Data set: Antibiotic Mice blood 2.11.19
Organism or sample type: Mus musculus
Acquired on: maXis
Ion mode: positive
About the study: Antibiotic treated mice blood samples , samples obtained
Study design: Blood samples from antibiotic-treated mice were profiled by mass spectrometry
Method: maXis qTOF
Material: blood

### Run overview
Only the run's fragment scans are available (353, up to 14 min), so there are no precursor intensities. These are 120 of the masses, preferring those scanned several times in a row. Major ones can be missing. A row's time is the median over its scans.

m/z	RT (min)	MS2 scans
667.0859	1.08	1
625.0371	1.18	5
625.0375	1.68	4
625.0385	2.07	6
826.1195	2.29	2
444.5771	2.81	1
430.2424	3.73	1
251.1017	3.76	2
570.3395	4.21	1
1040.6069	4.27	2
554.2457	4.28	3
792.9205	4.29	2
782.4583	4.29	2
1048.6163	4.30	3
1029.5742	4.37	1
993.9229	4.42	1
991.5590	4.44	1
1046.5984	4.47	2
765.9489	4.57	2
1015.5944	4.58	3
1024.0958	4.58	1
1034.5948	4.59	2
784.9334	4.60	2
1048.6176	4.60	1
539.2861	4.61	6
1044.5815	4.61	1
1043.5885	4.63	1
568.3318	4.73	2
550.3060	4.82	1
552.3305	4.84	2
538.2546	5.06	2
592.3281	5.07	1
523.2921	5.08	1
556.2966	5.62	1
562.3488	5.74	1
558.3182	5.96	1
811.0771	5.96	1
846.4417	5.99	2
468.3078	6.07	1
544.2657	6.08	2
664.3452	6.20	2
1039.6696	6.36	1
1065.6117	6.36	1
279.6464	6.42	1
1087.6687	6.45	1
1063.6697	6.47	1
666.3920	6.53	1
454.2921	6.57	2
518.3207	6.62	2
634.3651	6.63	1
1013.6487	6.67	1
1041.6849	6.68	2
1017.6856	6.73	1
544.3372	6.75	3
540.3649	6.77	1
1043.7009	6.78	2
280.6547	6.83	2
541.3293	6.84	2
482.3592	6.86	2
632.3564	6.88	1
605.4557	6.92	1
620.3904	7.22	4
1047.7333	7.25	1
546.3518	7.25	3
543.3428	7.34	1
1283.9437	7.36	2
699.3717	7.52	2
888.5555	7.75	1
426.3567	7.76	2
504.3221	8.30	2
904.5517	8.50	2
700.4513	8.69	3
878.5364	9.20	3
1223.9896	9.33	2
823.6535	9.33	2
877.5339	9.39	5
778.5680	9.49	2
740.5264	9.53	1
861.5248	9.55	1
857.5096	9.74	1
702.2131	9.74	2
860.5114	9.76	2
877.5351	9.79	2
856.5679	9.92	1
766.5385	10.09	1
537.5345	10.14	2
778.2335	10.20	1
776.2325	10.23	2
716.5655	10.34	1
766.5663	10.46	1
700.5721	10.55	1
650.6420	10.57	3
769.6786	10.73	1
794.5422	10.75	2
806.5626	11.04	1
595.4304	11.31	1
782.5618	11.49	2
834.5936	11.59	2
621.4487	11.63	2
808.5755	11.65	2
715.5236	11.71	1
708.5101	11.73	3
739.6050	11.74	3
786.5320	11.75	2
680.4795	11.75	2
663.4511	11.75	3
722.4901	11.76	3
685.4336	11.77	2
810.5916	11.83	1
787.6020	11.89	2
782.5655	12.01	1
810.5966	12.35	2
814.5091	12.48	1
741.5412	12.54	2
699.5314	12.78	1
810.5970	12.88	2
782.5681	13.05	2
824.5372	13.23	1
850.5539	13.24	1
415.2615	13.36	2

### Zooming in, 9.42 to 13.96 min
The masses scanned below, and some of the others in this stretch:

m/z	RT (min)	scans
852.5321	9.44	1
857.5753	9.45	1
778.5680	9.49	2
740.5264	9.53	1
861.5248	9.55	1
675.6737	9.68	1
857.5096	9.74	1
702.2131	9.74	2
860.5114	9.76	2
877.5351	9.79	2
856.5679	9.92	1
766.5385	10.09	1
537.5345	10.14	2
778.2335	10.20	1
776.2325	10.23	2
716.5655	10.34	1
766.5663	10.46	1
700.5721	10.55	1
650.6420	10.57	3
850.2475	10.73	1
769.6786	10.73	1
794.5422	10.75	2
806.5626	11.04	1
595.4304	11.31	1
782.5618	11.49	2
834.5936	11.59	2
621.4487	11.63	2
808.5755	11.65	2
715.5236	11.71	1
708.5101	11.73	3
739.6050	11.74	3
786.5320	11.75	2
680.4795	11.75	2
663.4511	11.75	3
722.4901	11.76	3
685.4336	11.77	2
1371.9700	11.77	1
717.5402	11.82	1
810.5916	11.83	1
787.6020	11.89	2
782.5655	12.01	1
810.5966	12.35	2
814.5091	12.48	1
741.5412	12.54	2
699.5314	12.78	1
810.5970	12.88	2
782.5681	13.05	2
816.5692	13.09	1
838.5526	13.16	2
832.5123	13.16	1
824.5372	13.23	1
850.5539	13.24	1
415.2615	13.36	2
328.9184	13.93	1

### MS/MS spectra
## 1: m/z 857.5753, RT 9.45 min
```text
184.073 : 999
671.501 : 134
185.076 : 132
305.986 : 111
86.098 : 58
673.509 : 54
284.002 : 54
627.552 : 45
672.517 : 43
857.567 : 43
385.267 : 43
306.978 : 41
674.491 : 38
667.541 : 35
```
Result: Best ion formula, uncertain: C46H83NO11P+. What was isolated is the M+1 isotope of that ion. Confidence 0.64.

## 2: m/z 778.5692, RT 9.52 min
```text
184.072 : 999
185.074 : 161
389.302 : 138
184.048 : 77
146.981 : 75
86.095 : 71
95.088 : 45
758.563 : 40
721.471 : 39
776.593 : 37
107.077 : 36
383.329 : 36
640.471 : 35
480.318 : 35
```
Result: Best ion formula, uncertain: C45H81NO7P+. This scan alone may not settle the call. Confidence 0.73.
Annotated peaks: 86.095 C5H12N+ | 389.302 C25H41O3+

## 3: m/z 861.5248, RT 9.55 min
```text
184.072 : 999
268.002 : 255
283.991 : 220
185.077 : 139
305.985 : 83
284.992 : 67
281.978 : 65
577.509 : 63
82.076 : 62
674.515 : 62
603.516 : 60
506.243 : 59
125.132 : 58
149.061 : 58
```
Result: Small ions: 125.132 C9H17+.

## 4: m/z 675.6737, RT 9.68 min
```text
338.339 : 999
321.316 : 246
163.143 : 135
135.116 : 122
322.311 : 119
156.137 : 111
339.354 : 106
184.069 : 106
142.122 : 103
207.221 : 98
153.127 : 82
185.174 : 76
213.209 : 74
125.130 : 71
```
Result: Composition C44H87N2O2+; not identified further. This scan alone may not settle the call. Confidence 0.94.
Annotated peaks: 135.116 C10H15+ | 142.122 C8H16NO+ | 153.127 C10H17O+ | 156.137 C9H18NO+ | 163.143 C7H19N2O2+ | 321.316 C22H41O+ | 322.311 C21H40NO+ | 338.339 C22H44NO+

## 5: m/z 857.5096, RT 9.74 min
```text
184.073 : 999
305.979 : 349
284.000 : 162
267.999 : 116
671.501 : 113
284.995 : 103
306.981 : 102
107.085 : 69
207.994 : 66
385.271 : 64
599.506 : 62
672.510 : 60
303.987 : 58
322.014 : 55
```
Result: Small ions: 107.085 C8H11+.

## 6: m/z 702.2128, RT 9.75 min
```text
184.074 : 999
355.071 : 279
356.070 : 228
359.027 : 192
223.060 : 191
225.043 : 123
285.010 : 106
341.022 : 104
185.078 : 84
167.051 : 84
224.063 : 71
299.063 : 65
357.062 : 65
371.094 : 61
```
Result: Reads as siloxane background ion. Confidence 0.95.

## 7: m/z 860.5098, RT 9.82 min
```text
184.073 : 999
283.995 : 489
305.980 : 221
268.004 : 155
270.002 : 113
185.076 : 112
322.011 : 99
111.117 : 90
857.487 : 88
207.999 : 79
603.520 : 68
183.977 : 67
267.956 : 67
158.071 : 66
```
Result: Small ions: 111.117 C8H15+.

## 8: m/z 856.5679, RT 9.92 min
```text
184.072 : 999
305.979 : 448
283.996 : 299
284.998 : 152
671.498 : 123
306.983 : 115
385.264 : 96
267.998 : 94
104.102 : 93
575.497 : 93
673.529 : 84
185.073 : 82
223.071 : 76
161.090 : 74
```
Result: Best ion formula, uncertain: C46H83NO11P+. Confidence 0.80.
Annotated peaks: 223.071 C8H16O5P+ | 283.996 C10H7NO7P+ | 673.529 C42H74O4P+

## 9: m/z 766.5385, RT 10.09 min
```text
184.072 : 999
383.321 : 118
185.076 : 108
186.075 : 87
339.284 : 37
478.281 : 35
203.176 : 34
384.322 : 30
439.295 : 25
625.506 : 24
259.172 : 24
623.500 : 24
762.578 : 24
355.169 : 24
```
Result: Best ion formula, uncertain: C43H77NO8P+. Confidence 0.82. Class: Glycerophospholipids.

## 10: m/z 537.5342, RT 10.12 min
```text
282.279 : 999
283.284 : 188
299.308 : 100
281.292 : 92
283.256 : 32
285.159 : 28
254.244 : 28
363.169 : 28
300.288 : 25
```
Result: [M+H]+ of C34H68N2O2; a weak lead is N-[2-(hexadecanoylamino)ethyl]hexadecanamide, CCCCCCCCCCCCCCCC(=O)NCCNC(=O)CCCCCCCCCCCCCCC or something close to it. Confidence 0.67.
Annotated peaks: 281.292 C18H37N2+ | 282.279 C18H36NO+

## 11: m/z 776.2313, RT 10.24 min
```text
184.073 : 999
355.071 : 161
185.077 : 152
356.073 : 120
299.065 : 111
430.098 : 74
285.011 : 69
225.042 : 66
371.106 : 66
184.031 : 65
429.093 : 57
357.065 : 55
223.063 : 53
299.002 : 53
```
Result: Reads as siloxane background ion. This scan alone may not settle the call. Confidence 0.93.

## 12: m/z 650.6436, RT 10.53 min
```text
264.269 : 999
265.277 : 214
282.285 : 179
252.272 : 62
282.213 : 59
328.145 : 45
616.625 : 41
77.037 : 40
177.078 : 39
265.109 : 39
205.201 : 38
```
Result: Tentatively the lipid Cer 42:1;O2 (C42H83NO3, [M+H]+). Confidence 0.56.
Annotated peaks: 77.037 C6H5+ | 264.269 C18H34N+

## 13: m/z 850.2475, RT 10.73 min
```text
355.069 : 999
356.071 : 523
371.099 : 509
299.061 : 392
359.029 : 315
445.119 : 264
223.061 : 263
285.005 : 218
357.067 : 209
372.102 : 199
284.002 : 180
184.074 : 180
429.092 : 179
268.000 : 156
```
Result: Reads as siloxane background ion. Confidence 0.95.

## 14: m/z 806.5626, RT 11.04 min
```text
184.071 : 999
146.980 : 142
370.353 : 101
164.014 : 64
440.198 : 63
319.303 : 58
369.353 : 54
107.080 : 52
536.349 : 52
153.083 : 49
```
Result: Best ion formula, uncertain: C46H81NO8P+. Confidence 0.58.
Annotated peaks: 369.353 C27H45+ | 536.349 C30H51NO5P+

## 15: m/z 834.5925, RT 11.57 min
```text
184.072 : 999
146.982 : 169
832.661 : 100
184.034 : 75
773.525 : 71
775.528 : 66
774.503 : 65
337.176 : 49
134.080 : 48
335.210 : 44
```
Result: Tentatively the lipid PC 40:6 (C48H84NO8P, [M+H]+). This scan alone may not settle the call. Confidence 0.68.
Annotated peaks: 134.080 C5H12NO3+ | 337.176 C15H30O6P+ | 775.528 C45H76O8P+

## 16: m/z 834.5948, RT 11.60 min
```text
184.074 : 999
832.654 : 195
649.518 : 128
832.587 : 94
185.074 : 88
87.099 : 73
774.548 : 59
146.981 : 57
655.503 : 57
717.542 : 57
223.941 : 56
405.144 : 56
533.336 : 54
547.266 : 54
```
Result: Likely formula C48H84NO8P ([M+H]+, ion C48H85NO8P+). Confidence 0.75.
Annotated peaks: 405.144 C21H26O6P+ | 533.336 C31H50O5P+

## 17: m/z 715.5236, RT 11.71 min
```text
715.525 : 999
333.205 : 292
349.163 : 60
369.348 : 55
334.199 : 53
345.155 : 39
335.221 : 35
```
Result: Formula candidates: C36H75O13+, score 0.13.

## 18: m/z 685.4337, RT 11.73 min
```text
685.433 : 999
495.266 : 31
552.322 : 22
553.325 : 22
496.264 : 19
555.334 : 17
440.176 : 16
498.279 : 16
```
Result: Best ion formula, uncertain: C42H63NaO4P+. This ion alone may not settle the call.

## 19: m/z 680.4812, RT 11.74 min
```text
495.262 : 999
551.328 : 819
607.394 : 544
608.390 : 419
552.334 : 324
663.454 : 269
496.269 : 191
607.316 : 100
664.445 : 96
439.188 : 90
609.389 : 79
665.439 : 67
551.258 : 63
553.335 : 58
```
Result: [M+NH4]+ of C42H63O4P, probably Tris(2,4-di-tert-butylphenyl)phosphate, CC(C)(C)c1ccc(OP(=O)(Oc2ccc(C(C)(C)C)cc2C(C)(C)C)Oc2ccc(C(C)(C)C)cc2C(C)(C)C)c(C(C)(C)C)c1. Confidence 0.78.
Annotated peaks: 495.262 C30H40O4P+ | 496.269 C30H41O4P+• | 551.328 C34H48O4P+ | 552.334 C34H49O4P+• | 607.394 C38H56O4P+ | 663.454 C42H64O4P+ | 664.445 C41H63NO4P+
Candidates for C42H63O4P [M+NH4]+, with the chance of each: Tris(2,4-di-tert-butylphenyl)phosphate, CC(C)(C)c1ccc(OP(=O)(Oc2ccc(C(C)(C)C)cc2C(C)(C)C)Oc2ccc(C(C)(C)C)cc2C(C)(C)C)c(C(C)(C)C)c1 (0.78) | other (0.22)

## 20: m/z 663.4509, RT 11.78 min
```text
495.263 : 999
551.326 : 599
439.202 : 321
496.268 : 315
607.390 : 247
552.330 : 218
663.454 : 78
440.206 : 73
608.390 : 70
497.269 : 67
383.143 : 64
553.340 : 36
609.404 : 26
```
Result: Appears at about the same time as scan 19, and together they fit one molecule, C42H63O4P, as [M+NH4]+ there and [M+H]+ here. C42H63O4P, seen as [M+H]+. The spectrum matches Tris(2,4-di-tert-butylphenyl)phosphate, CC(C)(C)c1ccc(OP(=O)(Oc2ccc(C(C)(C)C)cc2C(C)(C)C)Oc2ccc(C(C)(C)C)cc2C(C)(C)C)c(C(C)(C)C)c1 (MSI level 2).
Annotated peaks: 439.202 C26H32O4P+ | 495.263 C30H40O4P+ | 551.326 C34H48O4P+ | 553.340 C34H50O4P+ | 607.390 C38H56O4P+ | 609.404 C38H58O4P+ | 663.454 C42H64O4P+ precursor

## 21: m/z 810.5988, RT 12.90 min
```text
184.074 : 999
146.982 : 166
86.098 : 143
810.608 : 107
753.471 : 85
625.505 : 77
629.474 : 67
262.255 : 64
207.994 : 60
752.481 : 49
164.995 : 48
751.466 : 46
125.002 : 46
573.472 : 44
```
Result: Likely formula C46H84NO8P ([M+H]+, ion C46H85NO8P+). Confidence 0.79.
Annotated peaks: 164.995 C4H6O5P+ | 810.608 C46H85NO8P+ precursor

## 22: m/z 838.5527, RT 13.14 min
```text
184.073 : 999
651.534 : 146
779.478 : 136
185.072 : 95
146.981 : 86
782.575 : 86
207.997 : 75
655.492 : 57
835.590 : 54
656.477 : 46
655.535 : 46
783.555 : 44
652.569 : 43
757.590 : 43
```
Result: Best ion formula, uncertain: C46H81NO10P+. This scan alone may not settle the call. Confidence 0.65.
Annotated peaks: 779.478 C43H72O10P+ | 783.555 C44H80O9P+

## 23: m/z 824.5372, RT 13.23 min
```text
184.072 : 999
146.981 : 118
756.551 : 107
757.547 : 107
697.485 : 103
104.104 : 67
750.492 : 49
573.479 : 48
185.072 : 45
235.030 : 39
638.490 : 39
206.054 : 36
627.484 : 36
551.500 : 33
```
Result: Best ion formula, uncertain: C45H79NO10P+. Confidence 0.52.

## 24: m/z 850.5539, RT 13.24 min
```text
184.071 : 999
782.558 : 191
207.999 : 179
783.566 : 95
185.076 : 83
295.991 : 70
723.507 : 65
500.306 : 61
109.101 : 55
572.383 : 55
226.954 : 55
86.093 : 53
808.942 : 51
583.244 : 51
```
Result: Best ion formula, uncertain: C47H81NO10P+. This scan alone may not settle the call.

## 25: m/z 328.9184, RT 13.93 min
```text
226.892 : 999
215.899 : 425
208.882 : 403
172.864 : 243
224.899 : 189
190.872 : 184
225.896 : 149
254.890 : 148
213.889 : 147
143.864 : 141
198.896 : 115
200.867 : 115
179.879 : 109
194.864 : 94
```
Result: Reads as inorganic or metal-containing ion. Confidence 0.80.

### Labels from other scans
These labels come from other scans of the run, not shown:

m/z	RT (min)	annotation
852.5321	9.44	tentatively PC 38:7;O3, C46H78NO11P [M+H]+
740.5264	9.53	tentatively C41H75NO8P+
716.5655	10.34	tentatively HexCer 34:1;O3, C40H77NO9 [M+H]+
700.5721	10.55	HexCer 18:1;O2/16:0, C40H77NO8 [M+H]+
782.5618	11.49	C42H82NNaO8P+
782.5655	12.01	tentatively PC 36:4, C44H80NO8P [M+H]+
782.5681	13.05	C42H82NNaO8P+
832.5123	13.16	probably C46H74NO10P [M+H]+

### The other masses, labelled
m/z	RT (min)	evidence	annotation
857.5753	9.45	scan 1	perhaps an isotope peak of C46H83NO11P+
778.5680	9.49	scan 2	tentatively C45H81NO7P+
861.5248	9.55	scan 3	unlabelled
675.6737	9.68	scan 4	probably C44H87N2O2+
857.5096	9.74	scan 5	unlabelled
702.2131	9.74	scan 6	probably a siloxane background ion
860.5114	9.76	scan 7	unlabelled
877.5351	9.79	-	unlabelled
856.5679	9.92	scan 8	tentatively C46H83NO11P+
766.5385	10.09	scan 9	tentatively C43H77NO8P+
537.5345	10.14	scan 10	tentatively N-[2-(hexadecanoylamino)ethyl]hexadecanamide or an isomer, C34H68N2O2 [M+H]+, usually a lab contaminant
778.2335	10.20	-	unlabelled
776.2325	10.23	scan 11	probably a siloxane background ion
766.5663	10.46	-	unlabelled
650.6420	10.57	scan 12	tentatively Cer 42:1;O2, C42H83NO3 [M+H]+
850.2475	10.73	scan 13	probably a siloxane background ion
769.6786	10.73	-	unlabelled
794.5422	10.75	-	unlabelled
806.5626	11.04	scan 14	tentatively C46H81NO8P+
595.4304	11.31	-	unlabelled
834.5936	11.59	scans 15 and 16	tentatively PC 40:6, C48H84NO8P [M+H]+
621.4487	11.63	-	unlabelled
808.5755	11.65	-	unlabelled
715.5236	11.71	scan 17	unlabelled
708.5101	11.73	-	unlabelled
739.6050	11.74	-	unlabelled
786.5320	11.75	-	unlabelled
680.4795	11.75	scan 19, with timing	probably [M+NH4]+ of the molecule that gives 663.4511 (putatively Tris(2,4-di-tert-butylphenyl)phosphate), usually a lab contaminant
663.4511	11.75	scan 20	putatively Tris(2,4-di-tert-butylphenyl)phosphate, C42H63O4P [M+H]+, usually a lab contaminant
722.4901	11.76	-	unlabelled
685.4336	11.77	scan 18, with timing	probably [M+Na]+ of the molecule that gives 663.4511 (putatively Tris(2,4-di-tert-butylphenyl)phosphate), usually a lab contaminant
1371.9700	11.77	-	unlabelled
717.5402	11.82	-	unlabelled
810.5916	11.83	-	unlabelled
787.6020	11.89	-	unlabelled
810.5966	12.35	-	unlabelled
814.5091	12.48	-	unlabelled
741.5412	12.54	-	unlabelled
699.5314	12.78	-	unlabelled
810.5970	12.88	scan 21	probably C46H84NO8P [M+H]+
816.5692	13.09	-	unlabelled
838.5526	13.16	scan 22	tentatively C46H81NO10P+
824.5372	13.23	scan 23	tentatively C45H79NO10P+
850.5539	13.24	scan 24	tentatively C47H81NO10P+
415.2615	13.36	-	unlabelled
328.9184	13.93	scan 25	probably an inorganic or metal-containing ion

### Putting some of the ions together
- At 11.75 min, 3 masses probably come from one molecule, putatively Tris(2,4-di-tert-butylphenyl)phosphate (C42H63O4P), usually a lab contaminant: 663.4511 [M+H]+, 685.4336 [M+Na]+ and 680.4795 [M+NH4]+.